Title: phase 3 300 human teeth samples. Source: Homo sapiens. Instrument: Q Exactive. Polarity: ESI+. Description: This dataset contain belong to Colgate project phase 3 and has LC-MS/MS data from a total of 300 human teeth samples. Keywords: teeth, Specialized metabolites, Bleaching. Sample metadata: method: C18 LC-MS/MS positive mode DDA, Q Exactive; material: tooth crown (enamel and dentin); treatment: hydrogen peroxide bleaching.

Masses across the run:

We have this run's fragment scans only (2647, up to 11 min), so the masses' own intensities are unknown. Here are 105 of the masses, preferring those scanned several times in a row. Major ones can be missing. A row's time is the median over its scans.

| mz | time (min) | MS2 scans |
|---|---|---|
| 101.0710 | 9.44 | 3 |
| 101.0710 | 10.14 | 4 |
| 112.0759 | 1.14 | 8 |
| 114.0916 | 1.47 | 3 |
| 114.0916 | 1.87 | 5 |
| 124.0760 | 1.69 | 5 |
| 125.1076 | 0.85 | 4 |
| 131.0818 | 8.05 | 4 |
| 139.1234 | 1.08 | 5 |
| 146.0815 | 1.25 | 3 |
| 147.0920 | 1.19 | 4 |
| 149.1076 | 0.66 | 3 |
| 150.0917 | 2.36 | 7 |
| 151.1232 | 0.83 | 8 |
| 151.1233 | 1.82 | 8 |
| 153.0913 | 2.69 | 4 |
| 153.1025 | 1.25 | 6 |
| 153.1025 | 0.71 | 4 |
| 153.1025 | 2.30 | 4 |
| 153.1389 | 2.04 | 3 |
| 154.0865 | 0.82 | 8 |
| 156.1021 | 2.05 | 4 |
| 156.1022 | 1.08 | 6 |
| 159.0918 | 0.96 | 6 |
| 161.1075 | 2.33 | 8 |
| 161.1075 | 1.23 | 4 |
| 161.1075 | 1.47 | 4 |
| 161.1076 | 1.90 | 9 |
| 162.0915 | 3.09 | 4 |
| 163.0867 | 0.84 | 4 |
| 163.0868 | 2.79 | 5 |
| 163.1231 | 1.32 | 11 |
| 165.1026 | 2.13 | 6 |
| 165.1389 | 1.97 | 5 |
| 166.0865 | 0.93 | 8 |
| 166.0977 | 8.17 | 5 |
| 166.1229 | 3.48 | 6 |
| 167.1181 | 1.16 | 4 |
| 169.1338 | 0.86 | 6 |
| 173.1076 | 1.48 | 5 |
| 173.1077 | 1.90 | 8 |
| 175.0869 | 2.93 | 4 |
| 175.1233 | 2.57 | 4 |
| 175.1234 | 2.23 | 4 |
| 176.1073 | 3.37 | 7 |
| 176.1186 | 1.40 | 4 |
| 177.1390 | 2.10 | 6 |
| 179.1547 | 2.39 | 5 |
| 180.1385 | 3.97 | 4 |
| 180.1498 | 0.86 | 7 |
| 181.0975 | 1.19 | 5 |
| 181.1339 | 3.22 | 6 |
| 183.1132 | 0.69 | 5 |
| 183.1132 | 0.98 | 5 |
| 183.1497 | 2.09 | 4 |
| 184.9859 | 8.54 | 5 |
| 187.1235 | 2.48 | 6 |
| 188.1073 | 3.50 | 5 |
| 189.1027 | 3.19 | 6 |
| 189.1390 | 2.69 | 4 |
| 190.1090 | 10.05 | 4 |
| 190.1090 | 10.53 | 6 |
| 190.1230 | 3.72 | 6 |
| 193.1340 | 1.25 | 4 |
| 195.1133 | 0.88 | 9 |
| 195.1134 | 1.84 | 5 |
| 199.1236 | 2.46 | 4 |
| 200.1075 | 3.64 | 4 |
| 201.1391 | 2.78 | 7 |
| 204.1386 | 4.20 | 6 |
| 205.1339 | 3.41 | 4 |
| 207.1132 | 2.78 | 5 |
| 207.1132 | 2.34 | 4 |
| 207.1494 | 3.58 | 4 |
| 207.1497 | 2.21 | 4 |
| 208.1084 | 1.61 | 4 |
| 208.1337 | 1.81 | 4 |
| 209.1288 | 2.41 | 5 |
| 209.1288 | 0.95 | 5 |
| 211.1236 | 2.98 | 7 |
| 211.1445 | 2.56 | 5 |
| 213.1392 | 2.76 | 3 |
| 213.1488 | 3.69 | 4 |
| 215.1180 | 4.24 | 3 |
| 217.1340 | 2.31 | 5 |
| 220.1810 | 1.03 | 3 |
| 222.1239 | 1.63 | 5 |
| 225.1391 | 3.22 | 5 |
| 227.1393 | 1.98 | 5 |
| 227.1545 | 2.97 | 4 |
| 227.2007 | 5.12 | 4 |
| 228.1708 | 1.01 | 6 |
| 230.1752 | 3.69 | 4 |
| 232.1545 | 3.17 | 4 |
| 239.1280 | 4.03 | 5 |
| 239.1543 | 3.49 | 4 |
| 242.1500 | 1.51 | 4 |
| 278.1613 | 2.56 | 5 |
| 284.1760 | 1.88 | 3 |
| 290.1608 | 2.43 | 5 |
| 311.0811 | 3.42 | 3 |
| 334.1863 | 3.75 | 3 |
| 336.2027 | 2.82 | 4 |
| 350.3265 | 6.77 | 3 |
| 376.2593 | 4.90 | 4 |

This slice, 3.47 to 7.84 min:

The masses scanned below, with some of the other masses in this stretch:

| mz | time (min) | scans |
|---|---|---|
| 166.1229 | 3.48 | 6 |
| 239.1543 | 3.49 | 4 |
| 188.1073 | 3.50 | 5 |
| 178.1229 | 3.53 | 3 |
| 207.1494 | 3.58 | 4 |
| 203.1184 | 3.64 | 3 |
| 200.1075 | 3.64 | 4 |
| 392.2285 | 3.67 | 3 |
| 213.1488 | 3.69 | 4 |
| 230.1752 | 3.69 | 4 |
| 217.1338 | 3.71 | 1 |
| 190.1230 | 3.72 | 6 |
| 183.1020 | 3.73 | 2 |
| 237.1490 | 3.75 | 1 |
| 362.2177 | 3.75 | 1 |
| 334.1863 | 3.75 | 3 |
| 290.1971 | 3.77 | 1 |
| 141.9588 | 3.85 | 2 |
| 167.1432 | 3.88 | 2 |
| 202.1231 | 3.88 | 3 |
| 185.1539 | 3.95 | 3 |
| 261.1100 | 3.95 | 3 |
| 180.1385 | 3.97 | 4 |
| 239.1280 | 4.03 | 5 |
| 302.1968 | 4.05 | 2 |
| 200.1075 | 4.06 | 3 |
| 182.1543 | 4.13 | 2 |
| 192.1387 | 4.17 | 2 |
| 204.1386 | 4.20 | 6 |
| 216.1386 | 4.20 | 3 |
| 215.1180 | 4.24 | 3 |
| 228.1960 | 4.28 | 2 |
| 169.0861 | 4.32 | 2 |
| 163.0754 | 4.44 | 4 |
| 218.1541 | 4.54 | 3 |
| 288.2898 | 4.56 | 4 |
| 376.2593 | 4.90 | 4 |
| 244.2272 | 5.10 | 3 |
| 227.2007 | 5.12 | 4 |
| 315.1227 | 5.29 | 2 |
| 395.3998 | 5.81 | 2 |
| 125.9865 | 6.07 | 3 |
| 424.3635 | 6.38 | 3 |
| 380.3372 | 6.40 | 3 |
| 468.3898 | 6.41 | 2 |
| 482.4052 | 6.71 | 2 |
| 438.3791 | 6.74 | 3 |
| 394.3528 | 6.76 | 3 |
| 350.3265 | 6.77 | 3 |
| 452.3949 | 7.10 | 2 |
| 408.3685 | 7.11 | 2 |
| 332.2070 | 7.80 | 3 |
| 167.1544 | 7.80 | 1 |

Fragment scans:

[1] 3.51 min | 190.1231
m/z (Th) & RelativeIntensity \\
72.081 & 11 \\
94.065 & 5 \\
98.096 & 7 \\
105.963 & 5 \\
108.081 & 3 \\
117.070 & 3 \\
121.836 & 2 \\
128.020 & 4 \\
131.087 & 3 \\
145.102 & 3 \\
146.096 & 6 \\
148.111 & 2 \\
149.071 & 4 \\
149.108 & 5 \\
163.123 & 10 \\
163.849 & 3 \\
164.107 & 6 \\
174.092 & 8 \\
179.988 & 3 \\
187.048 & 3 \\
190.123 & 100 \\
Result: Tentative composition C12H16NO+.
Peak formulas, by exact mass: 190.123 C12H16NO+ (precursor) | 174.092 C11H12NO+ loss of CH4 | 164.107 C10H14NO+ loss of C2H2 | 146.096 C10H12N+ loss of C2H4O | 145.102 C11H13+ loss of CH3NO | 117.070 C9H9+ loss of C3H7NO | 108.081 C7H10N+ loss of C5H6O | 98.096 C6H12N+ loss of C6H4O | 94.065 C6H8N+ loss of C6H8O | 72.081 C4H10N+

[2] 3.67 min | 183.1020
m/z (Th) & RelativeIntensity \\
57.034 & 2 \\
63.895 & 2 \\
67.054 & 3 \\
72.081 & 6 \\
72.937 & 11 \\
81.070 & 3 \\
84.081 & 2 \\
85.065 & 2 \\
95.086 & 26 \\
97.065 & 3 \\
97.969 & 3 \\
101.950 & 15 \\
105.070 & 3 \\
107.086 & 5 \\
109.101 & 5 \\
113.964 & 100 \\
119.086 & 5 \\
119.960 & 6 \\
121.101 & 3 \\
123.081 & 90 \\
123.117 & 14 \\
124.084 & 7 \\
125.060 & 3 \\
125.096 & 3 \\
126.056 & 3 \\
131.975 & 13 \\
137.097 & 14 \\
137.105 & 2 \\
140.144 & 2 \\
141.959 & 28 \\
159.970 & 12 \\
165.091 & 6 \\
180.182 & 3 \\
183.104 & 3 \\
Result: Likely formula C10H14O3 ([M+H]+, ion C10H15O3+). Some main peaks are unassigned, so the spectrum may be mixed.

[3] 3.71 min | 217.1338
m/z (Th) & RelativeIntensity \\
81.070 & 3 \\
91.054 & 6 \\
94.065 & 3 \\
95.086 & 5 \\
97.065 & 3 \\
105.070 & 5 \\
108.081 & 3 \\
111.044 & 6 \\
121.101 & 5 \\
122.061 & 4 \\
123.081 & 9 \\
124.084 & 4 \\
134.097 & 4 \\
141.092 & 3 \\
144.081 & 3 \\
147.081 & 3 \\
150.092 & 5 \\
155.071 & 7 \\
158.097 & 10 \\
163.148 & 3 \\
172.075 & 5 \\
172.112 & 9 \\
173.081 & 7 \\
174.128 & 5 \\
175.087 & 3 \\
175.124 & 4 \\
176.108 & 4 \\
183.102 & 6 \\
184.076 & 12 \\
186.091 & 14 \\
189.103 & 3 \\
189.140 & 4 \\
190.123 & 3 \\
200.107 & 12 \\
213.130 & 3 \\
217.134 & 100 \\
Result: Neutral losses: NH3 to 200.107, CH5N to 186.091, CH3NO to 172.112, C2H7N to 172.075. Ranked ion formulas (unconfirmed): C13H17N2O+, score 0.84. If right, neutral C13H16N2O, [M+H]+. Assuming C13H17N2O+: assigned product ions: 200.107 C13H14NO+, 190.123 C12H16NO+, 189.140 C12H17N2+, 189.103 C11H13N2O+, 186.091 C12H12NO+, 176.108 C11H14NO+, 175.124 C11H15N2+, 175.087 C10H11N2O+, 174.128 C12H16N+, 172.112 C12H14N+, 172.075 C11H10NO+, 158.097 C11H12N+, 150.092 C9H12NO+, 147.081 C10H11O+, 144.081 C10H10N+, 134.097 C9H12N+, 123.081 C8H11O+, 122.061 C7H8NO+, 121.101 C9H13+, 108.081 C7H10N+, 105.070 C8H9+, 97.065 C6H9O+, 95.086 C7H11+, 94.065 C6H8N+, 91.054 C7H7+, 81.070 C6H9+. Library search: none.

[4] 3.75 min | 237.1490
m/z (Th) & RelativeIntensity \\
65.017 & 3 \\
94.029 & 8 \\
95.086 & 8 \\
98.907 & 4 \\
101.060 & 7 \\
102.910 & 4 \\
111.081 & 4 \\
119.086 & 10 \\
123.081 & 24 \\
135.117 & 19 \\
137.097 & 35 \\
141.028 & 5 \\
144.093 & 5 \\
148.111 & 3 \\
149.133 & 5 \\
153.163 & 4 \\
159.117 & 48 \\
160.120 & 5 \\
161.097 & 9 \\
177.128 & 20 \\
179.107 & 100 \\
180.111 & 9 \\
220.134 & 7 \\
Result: Neutral losses: C2H4O2 to 177.128. Ranked ion formulas (unconfirmed): C14H21O3+, score 0.68. Assuming C14H21O3+: assigned ions: 179.107 C11H15O2+, 177.128 C12H17O+, 161.097 C11H13O+, 159.117 C12H15+, 149.133 C11H17+, 137.097 C9H13O+, 135.117 C10H15+, 123.081 C8H11O+, 119.086 C9H11+, 111.081 C7H11O+, 101.060 C5H9O2+, 95.086 C7H11+. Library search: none.

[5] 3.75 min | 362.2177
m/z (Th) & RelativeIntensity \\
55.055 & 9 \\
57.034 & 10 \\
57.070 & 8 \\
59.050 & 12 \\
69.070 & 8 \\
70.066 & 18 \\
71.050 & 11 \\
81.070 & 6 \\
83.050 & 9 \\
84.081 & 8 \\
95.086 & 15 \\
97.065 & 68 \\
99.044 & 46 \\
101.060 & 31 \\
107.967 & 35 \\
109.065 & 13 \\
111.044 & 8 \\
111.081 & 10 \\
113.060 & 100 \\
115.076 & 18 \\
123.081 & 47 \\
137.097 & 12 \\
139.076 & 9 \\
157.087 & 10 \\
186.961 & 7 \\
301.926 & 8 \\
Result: Likely formula C17H28O7 ([M+NH4]+, ion C17H32NO7+).
Peak formulas, by exact mass: 157.087 C8H13O3+ | 139.076 C8H11O2+ | 137.097 C9H13O+ | 123.081 C8H11O+ | 115.076 C6H11O2+ | 113.060 C6H9O2+ | 111.081 C7H11O+ | 111.044 C6H7O2+ | 109.065 C7H9O+ | 101.060 C5H9O2+ | 99.044 C5H7O2+ | 97.065 C6H9O+ | 95.086 C7H11+ | 83.050 C5H7O+ | 81.070 C6H9+ | 71.050 C4H7O+ | 69.070 C5H9+ | 59.050 C3H7O+ | 57.070 C4H9+ | 57.034 C3H5O+ | 55.055 C4H7+

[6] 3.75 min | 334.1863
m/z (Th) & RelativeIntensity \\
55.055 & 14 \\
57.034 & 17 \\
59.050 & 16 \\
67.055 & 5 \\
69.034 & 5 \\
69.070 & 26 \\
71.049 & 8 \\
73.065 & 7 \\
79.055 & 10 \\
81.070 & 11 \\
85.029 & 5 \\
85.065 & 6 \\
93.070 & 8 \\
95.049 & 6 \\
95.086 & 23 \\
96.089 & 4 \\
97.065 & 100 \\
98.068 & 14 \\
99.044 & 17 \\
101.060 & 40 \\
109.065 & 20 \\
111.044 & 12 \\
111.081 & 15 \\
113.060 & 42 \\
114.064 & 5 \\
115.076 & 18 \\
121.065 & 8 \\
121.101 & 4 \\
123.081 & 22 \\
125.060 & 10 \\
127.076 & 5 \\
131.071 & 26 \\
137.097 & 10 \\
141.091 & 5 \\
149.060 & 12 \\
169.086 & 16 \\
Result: Likely formula C15H24O7 ([M+NH4]+, ion C15H28NO7+).
Peak formulas, by exact mass: 169.086 C9H13O3+ | 149.060 C9H9O2+ | 141.091 C8H13O2+ | 137.097 C9H13O+ | 131.071 C6H11O3+ | 127.076 C7H11O2+ | 125.060 C7H9O2+ | 123.081 C8H11O+ | 121.101 C9H13+ | 121.065 C8H9O+ | 115.076 C6H11O2+ | 113.060 C6H9O2+ | 111.081 C7H11O+ | 111.044 C6H7O2+ | 109.065 C7H9O+ | 101.060 C5H9O2+ | 99.044 C5H7O2+ | 97.065 C6H9O+ | 95.086 C7H11+ | 95.049 C6H7O+ | 93.070 C7H9+ | 85.065 C5H9O+ | 85.029 C4H5O2+ | 81.070 C6H9+ | 79.055 C6H7+ | 73.065 C4H9O+ | 71.049 C4H7O+ | 69.070 C5H9+ | 69.034 C4H5O+ | 67.055 C5H7+ | 59.050 C3H7O+ | 57.034 C3H5O+ | 55.055 C4H7+
Structure candidates for C15H24O7 [M+NH4]+, most likely first: CC1(C)OCC(C2OC(C)(C)OC2C2OC(C)(C)OC2=O)O1, p=0.11 | not listed, p=0.89

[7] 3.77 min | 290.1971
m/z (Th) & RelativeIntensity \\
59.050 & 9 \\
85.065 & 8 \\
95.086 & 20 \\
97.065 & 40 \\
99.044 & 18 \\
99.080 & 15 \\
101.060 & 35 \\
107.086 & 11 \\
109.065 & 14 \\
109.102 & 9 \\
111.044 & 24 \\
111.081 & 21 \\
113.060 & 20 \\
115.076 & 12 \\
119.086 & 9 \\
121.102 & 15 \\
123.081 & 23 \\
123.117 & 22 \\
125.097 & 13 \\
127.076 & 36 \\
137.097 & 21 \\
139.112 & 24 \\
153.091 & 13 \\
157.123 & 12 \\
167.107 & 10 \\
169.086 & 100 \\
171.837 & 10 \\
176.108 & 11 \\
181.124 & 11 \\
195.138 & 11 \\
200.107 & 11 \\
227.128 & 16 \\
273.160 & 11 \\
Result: Likely formula C14H24O5 ([M+NH4]+, ion C14H28NO5+).
Peak formulas, by exact mass: 227.128 C12H19O4+ | 195.138 C12H19O2+ | 181.124 C11H17O2+ | 176.108 C11H14NO+ | 157.123 C9H17O2+ | 153.091 C9H13O2+ | 139.112 C9H15O+ | 137.097 C9H13O+ | 127.076 C7H11O2+ | 125.097 C8H13O+ | 123.117 C9H15+ | 123.081 C8H11O+ | 121.102 C9H13+ | 119.086 C9H11+ | 115.076 C6H11O2+ | 113.060 C6H9O2+ | 111.081 C7H11O+ | 111.044 C6H7O2+ | 109.102 C8H13+ | 109.065 C7H9O+ | 107.086 C8H11+ | 101.060 C5H9O2+ | 99.080 C6H11O+ | 99.044 C5H7O2+ | 97.065 C6H9O+ | 95.086 C7H11+ | 85.065 C5H9O+ | 59.050 C3H7O+

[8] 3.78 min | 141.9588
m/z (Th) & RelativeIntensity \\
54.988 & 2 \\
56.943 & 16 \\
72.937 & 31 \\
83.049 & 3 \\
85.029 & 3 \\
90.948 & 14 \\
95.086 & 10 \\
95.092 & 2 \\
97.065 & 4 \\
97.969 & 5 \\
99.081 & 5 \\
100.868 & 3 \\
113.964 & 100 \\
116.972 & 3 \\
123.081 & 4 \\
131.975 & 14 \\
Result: Probably not a sample metabolite as such: iron adduct ion, FeC3H4NO2+.

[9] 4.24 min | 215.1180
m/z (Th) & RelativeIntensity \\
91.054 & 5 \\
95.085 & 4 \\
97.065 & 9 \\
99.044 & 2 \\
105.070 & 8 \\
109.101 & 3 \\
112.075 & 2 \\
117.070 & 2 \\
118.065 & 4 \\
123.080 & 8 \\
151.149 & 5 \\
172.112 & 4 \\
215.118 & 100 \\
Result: Likely formula C13H14N2O ([M+H]+, ion C13H15N2O+).
Peak formulas, by exact mass: 215.118 C13H15N2O+ (precursor) | 172.112 C12H14N+ loss of HNCO | 123.080 C8H11O+ loss of C5H4N2 | 118.065 C8H8N+ loss of C5H7NO | 117.070 C9H9+ loss of C4H6N2O | 112.075 C6H10NO+ | 105.070 C8H9+ | 97.065 C6H9O+ | 95.085 C7H11+ | 91.054 C7H7+
Structure candidates for C13H14N2O [M+H]+, most likely first: 4-benzylidene-2-propan-2-yl-1H-imidazol-5-one, CC(C)C1=NC(=Cc2ccccc2)C(=O)N1, p=0.17 | 4-benzylidene-2-propyl-1H-imidazol-5-one, CCCC1=NC(=Cc2ccccc2)C(=O)N1, p=0.06 | not listed, p=0.77

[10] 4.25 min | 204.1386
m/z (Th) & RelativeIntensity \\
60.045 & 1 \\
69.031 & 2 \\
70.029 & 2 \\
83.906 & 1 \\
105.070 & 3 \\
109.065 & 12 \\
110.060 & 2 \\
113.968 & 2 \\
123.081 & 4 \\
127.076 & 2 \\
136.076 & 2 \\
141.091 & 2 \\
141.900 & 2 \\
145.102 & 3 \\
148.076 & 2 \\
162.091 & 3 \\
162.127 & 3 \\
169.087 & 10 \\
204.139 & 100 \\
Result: Composition C13H18NO+; not identified further.
Peak formulas, by exact mass: 204.139 C13H18NO+ (precursor) | 162.127 C11H16N+ loss of C2H2O | 148.076 C9H10NO+ loss of C4H8 | 145.102 C11H13+ loss of C2H5NO | 136.076 C8H10NO+ loss of C5H8 | 123.081 C8H11O+ loss of C5H7N | 110.060 C6H8NO+ loss of C7H10 | 109.065 C7H9O+ loss of C6H9N | 105.070 C8H9+ loss of C5H9NO | 70.029 C3H4NO+ | 60.045 C2H6NO+

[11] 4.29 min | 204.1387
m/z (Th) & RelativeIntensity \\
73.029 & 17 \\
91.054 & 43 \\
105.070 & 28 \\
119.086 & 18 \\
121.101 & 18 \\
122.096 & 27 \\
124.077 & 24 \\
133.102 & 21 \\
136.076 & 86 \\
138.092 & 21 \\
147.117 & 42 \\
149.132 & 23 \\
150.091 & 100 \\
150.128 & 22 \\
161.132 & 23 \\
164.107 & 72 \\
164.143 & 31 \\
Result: Composition C13H18NO+; not identified further.
Peak formulas, by exact mass: 164.107 C10H14NO+ loss of C3H4 | 161.132 C12H17+ loss of HNCO | 150.128 C10H16N+ loss of C3H2O | 150.091 C9H12NO+ loss of C4H6 | 149.132 C11H17+ loss of C2HNO | 147.117 C11H15+ loss of C2H3NO | 138.092 C8H12NO+ loss of C5H6 | 136.076 C8H10NO+ loss of C5H8 | 133.102 C10H13+ loss of C3H5NO | 124.077 C7H10NO+ loss of C6H8 | 122.096 C8H12N+ loss of C5H6O | 121.101 C9H13+ loss of C4H5NO | 119.086 C9H11+ loss of C4H7NO | 105.070 C8H9+ loss of C5H9NO | 91.054 C7H7+

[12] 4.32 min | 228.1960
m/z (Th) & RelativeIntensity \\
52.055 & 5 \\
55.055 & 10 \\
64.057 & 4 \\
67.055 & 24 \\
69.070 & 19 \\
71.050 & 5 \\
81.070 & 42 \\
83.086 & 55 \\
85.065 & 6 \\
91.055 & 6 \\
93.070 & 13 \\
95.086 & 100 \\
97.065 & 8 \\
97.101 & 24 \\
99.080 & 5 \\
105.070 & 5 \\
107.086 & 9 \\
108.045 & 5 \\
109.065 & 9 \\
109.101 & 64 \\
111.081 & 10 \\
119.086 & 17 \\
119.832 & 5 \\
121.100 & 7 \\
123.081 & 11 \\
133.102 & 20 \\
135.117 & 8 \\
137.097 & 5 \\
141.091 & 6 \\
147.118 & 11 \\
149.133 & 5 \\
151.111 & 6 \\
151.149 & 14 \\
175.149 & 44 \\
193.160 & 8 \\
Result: Composition C13H26NO2+; not identified further. Likely class: Fatty Acyls.
Peak formulas, by exact mass: 193.160 C13H21O+ loss of H2O + NH3 | 175.149 C13H19+ loss of 2 H2O + NH3 | 151.149 C11H19+ loss of C2H7NO2 | 151.111 C10H15O+ | 149.133 C11H17+ | 147.118 C11H15+ | 141.091 C8H13O2+ loss of C5H13N | 135.117 C10H15+ | 133.102 C10H13+ | 123.081 C8H11O+ | 119.086 C9H11+ | 111.081 C7H11O+ | 109.101 C8H13+ | 109.065 C7H9O+ | 107.086 C8H11+ | 105.070 C8H9+ | 99.080 C6H11O+ | 97.101 C7H13+ | 97.065 C6H9O+ | 95.086 C7H11+ | 93.070 C7H9+ | 91.055 C7H7+ | 85.065 C5H9O+ | 83.086 C6H11+ | 81.070 C6H9+ | 71.050 C4H7O+ | 69.070 C5H9+ | 67.055 C5H7+ | 55.055 C4H7+

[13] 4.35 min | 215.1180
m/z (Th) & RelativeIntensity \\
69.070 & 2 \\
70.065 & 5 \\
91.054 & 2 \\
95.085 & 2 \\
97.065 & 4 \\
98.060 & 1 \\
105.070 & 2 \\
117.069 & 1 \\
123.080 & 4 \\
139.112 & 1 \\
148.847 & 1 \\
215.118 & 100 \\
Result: Likely formula C13H14N2O ([M+H]+, ion C13H15N2O+).
Peak formulas, by exact mass: 215.118 C13H15N2O+ (precursor) | 123.080 C8H11O+ loss of C5H4N2 | 117.069 C9H9+ loss of C4H6N2O | 105.070 C8H9+ | 98.060 C5H8NO+ | 97.065 C6H9O+ | 95.085 C7H11+ | 91.054 C7H7+ | 70.065 C4H8N+ | 69.070 C5H9+
Structure candidates for C13H14N2O [M+H]+, most likely first: 4-benzylidene-2-propan-2-yl-1H-imidazol-5-one, CC(C)C1=NC(=Cc2ccccc2)C(=O)N1, p=0.16 | 4-benzylidene-2-propyl-1H-imidazol-5-one, CCCC1=NC(=Cc2ccccc2)C(=O)N1, p=0.06 | not listed, p=0.78

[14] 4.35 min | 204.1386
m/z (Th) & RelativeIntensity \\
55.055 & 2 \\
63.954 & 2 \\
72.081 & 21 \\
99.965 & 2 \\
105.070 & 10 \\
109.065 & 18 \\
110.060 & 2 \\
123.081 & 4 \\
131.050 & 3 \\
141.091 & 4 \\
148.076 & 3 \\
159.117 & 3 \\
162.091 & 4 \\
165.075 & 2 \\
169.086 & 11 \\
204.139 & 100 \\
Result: Composition C13H18NO+; not identified further.
Peak formulas, by exact mass: 204.139 C13H18NO+ (precursor) | 162.091 C10H12NO+ loss of C3H6 | 159.117 C12H15+ loss of CH3NO | 148.076 C9H10NO+ loss of C4H8 | 131.050 C9H7O+ loss of C4H11N | 123.081 C8H11O+ loss of C5H7N | 110.060 C6H8NO+ loss of C7H10 | 109.065 C7H9O+ loss of C6H9N | 105.070 C8H9+ loss of C5H9NO | 72.081 C4H10N+ | 55.055 C4H7+

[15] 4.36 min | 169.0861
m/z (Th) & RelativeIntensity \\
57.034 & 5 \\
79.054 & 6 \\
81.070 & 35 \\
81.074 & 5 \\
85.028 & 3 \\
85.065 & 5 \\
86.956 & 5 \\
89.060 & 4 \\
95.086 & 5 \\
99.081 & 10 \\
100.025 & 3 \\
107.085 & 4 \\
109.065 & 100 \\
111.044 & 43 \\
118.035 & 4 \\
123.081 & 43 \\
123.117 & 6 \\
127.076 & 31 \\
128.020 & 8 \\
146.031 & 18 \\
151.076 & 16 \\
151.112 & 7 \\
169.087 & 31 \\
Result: Composition C9H13O3+; not identified further.
Peak formulas, by exact mass: 169.087 C9H13O3+ (precursor) | 151.076 C9H11O2+ loss of H2O | 127.076 C7H11O2+ loss of C2H2O | 123.081 C8H11O+ loss of CH2O2 | 111.044 C6H7O2+ loss of C3H6O | 109.065 C7H9O+ loss of C2H4O2 | 99.081 C6H11O+ loss of C3H2O2 | 95.086 C7H11+ loss of C2H2O3 | 89.060 C4H9O2+ loss of C5H4O | 85.065 C5H9O+ loss of C4H4O2 | 81.070 C6H9+ loss of C3H4O3 | 79.054 C6H7+ loss of C3H6O3 | 57.034 C3H5O+

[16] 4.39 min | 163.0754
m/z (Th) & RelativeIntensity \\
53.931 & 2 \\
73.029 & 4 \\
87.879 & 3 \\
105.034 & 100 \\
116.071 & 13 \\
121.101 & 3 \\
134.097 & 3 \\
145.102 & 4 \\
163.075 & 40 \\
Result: Composition C10H11O2+; not identified further.
Peak formulas, by exact mass: 163.075 C10H11O2+ (precursor) | 105.034 C7H5O+ loss of C3H6O | 73.029 C3H5O2+ loss of C7H6
Structure candidates for C10H10O2 [M+H]+, most likely first: Benzoylacetone, CC(=O)CC(=O)c1ccccc1, p=0.48 | Allyl benzoate, C=CCOC(=O)c1ccccc1, p=0.10 | not listed, p=0.42

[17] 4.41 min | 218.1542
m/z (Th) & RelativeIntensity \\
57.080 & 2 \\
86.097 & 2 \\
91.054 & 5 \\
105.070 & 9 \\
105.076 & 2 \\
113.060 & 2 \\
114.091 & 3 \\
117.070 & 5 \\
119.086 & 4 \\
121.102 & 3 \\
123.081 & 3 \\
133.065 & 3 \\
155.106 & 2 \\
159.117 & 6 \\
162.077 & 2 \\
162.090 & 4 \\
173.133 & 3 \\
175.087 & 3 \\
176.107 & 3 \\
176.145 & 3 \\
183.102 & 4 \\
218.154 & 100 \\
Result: Composition C14H20NO+; not identified further.
Peak formulas, by exact mass: 218.154 C14H20NO+ (precursor) | 176.145 C12H18N+ loss of C2H2O | 176.107 C11H14NO+ loss of C3H6 | 173.133 C13H17+ loss of CH3NO | 159.117 C12H15+ loss of C2H5NO | 133.065 C9H9O+ loss of C5H11N | 123.081 C8H11O+ loss of C6H9N | 121.102 C9H13+ loss of C5H7NO | 119.086 C9H11+ loss of C5H9NO | 117.070 C9H9+ | 114.091 C6H12NO+ | 105.070 C8H9+ | 91.054 C7H7+ | 86.097 C5H12N+

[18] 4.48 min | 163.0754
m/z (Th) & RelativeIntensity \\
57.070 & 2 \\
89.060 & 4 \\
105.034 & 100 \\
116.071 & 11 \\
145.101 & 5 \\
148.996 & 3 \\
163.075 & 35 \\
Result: Composition C10H11O2+; not identified further.
Peak formulas, by exact mass: 163.075 C10H11O2+ (precursor) | 105.034 C7H5O+ loss of C3H6O
Structure candidates for C10H10O2 [M+H]+, most likely first: Benzoylacetone, CC(=O)CC(=O)c1ccccc1, p=0.48 | Allyl benzoate, C=CCOC(=O)c1ccccc1, p=0.10 | not listed, p=0.42

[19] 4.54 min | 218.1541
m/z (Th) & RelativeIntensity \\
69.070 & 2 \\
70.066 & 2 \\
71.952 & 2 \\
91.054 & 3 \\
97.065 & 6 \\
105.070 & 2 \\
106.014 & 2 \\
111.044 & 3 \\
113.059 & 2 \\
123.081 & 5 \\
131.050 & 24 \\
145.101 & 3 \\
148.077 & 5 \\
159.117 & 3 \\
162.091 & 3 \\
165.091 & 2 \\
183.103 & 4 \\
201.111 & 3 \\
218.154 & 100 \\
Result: Likely formula C14H19NO ([M+H]+, ion C14H20NO+). Likely class: Cinnamic acids and derivatives.
Peak formulas, by exact mass: 218.154 C14H20NO+ (precursor) | 162.091 C10H12NO+ loss of C4H8 | 159.117 C12H15+ loss of C2H5NO | 148.077 C9H10NO+ loss of C5H10 | 145.101 C11H13+ loss of C3H7NO | 131.050 C9H7O+ loss of C5H13N | 123.081 C8H11O+ loss of C6H9N | 105.070 C8H9+ | 97.065 C6H9O+ | 91.054 C7H7+ | 70.066 C4H8N+ | 69.070 C5H9+
Structure candidates for C14H19NO [M+H]+, most likely first: N-(2-methylbutyl)-3-phenylprop-2-enamide, CCC(C)CNC(=O)C=Cc1ccccc1, p=0.17 | N-pentyl-3-phenylprop-2-enamide, CCCCCNC(=O)C=Cc1ccccc1, p=0.12 | N-(3-methylbutyl)-3-phenylprop-2-enamide, CC(C)CCNC(=O)C=Cc1ccccc1, p=0.06 | not listed, p=0.65

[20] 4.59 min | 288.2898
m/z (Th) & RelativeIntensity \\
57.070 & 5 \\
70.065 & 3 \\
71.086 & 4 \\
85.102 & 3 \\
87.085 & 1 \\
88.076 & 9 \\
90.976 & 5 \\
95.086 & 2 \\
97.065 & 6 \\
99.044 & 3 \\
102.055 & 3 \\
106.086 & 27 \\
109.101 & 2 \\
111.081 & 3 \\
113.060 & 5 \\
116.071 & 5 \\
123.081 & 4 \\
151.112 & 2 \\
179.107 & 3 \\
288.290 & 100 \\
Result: Composition C17H38NO2+; not identified further.
Peak formulas, by exact mass: 288.290 C17H38NO2+ (precursor) | 111.081 C7H11O+ | 109.101 C8H13+ | 97.065 C6H9O+ | 95.086 C7H11+ | 85.102 C6H13+ | 71.086 C5H11+ | 57.070 C4H9+

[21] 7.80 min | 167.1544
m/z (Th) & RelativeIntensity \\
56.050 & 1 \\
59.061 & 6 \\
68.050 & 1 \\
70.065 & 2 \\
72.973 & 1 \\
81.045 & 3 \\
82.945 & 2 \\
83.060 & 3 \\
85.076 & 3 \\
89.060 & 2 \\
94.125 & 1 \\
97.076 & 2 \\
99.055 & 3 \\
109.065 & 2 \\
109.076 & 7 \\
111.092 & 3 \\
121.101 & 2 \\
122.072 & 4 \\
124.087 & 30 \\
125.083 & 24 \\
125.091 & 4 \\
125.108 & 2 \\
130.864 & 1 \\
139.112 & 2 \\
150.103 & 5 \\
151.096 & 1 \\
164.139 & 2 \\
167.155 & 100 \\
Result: Tentative composition C10H19N2+. This spectrum alone may not be enough to confirm it.

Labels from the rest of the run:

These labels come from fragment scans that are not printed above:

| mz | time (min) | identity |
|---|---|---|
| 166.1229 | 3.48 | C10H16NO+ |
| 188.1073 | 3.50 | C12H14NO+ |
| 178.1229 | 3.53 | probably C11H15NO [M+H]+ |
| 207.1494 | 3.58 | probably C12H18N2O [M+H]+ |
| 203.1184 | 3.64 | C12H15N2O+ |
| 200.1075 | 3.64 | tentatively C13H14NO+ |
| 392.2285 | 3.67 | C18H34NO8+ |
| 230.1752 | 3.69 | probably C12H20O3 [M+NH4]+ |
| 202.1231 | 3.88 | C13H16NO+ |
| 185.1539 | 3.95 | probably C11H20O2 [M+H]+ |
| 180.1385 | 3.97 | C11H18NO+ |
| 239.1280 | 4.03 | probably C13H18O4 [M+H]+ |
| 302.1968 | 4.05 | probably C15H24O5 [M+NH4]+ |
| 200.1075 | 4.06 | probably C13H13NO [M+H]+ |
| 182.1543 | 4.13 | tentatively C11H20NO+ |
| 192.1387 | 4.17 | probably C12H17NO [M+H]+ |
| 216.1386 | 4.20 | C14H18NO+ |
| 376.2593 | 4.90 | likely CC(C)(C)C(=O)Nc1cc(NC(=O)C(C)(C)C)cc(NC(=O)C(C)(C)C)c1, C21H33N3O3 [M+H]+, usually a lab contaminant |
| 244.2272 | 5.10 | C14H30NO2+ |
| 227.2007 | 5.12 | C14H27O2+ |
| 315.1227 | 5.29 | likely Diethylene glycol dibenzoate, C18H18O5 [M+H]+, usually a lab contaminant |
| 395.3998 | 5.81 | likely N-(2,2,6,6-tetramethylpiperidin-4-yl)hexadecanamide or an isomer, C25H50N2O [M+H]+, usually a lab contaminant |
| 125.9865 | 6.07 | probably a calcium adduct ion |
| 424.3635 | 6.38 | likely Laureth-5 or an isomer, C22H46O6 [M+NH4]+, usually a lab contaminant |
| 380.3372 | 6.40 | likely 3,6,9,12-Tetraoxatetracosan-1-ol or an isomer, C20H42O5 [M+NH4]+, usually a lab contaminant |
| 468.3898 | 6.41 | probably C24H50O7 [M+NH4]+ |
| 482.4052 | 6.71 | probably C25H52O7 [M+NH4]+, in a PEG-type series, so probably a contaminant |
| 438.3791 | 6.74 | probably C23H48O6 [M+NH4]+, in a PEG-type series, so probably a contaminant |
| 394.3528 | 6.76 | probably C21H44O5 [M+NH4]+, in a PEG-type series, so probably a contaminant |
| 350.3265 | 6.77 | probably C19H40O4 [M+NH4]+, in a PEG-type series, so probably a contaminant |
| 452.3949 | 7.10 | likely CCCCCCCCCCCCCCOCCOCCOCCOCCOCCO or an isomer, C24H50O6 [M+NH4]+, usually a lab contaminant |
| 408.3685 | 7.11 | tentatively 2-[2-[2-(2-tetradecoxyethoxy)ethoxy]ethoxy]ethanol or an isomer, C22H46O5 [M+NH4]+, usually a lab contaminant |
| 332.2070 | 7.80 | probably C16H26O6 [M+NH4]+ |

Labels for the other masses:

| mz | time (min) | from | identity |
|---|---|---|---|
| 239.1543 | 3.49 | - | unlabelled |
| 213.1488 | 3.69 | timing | probably [M+H]+ of the molecule that gives 230.1752 (C12H20O3) |
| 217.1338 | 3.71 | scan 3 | unlabelled |
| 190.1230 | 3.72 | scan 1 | tentatively C12H16NO+ |
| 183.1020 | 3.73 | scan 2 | probably C10H14O3 [M+H]+ (the spectrum may be mixed) |
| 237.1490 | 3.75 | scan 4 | unlabelled |
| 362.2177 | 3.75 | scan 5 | probably C17H28O7 [M+NH4]+ |
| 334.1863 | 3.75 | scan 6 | probably C15H24O7 [M+NH4]+ |
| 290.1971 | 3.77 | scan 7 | probably C14H24O5 [M+NH4]+ |
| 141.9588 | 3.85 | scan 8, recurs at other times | probably an iron adduct ion (perhaps background, or a peak's tail) |
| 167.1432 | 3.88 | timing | probably [M+H-H2O]+ of the molecule that gives 185.1539 (C11H20O2) |
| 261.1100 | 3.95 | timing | probably [M+Na]+ of the molecule that gives 239.1280 (C13H18O4) |
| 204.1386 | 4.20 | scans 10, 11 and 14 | C13H18NO+ |
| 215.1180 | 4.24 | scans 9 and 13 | probably C13H14N2O [M+H]+ |
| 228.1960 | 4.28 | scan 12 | C13H26NO2+ |
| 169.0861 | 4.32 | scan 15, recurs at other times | C9H13O3+ (perhaps background, or a peak's tail) |
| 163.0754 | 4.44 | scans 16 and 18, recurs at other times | C10H11O2+ (perhaps background, or a peak's tail) |
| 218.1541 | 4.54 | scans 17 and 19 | probably C14H19NO [M+H]+ |
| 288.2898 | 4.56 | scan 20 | C17H38NO2+ |
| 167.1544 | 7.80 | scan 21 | tentatively C10H19N2+ |

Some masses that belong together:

- At 3.69 min, 2 masses probably come from one molecule, C12H20O3: 230.1752 [M+NH4]+ and 213.1488 [M+H]+.
- At 3.95 min, 2 masses probably come from one molecule, C11H20O2: 185.1539 [M+H]+ and 167.1432 [M+H-H2O]+.
- At 4.03 min, 2 masses probably come from one molecule, C13H18O4: 239.1280 [M+H]+ and 261.1100 [M+Na]+.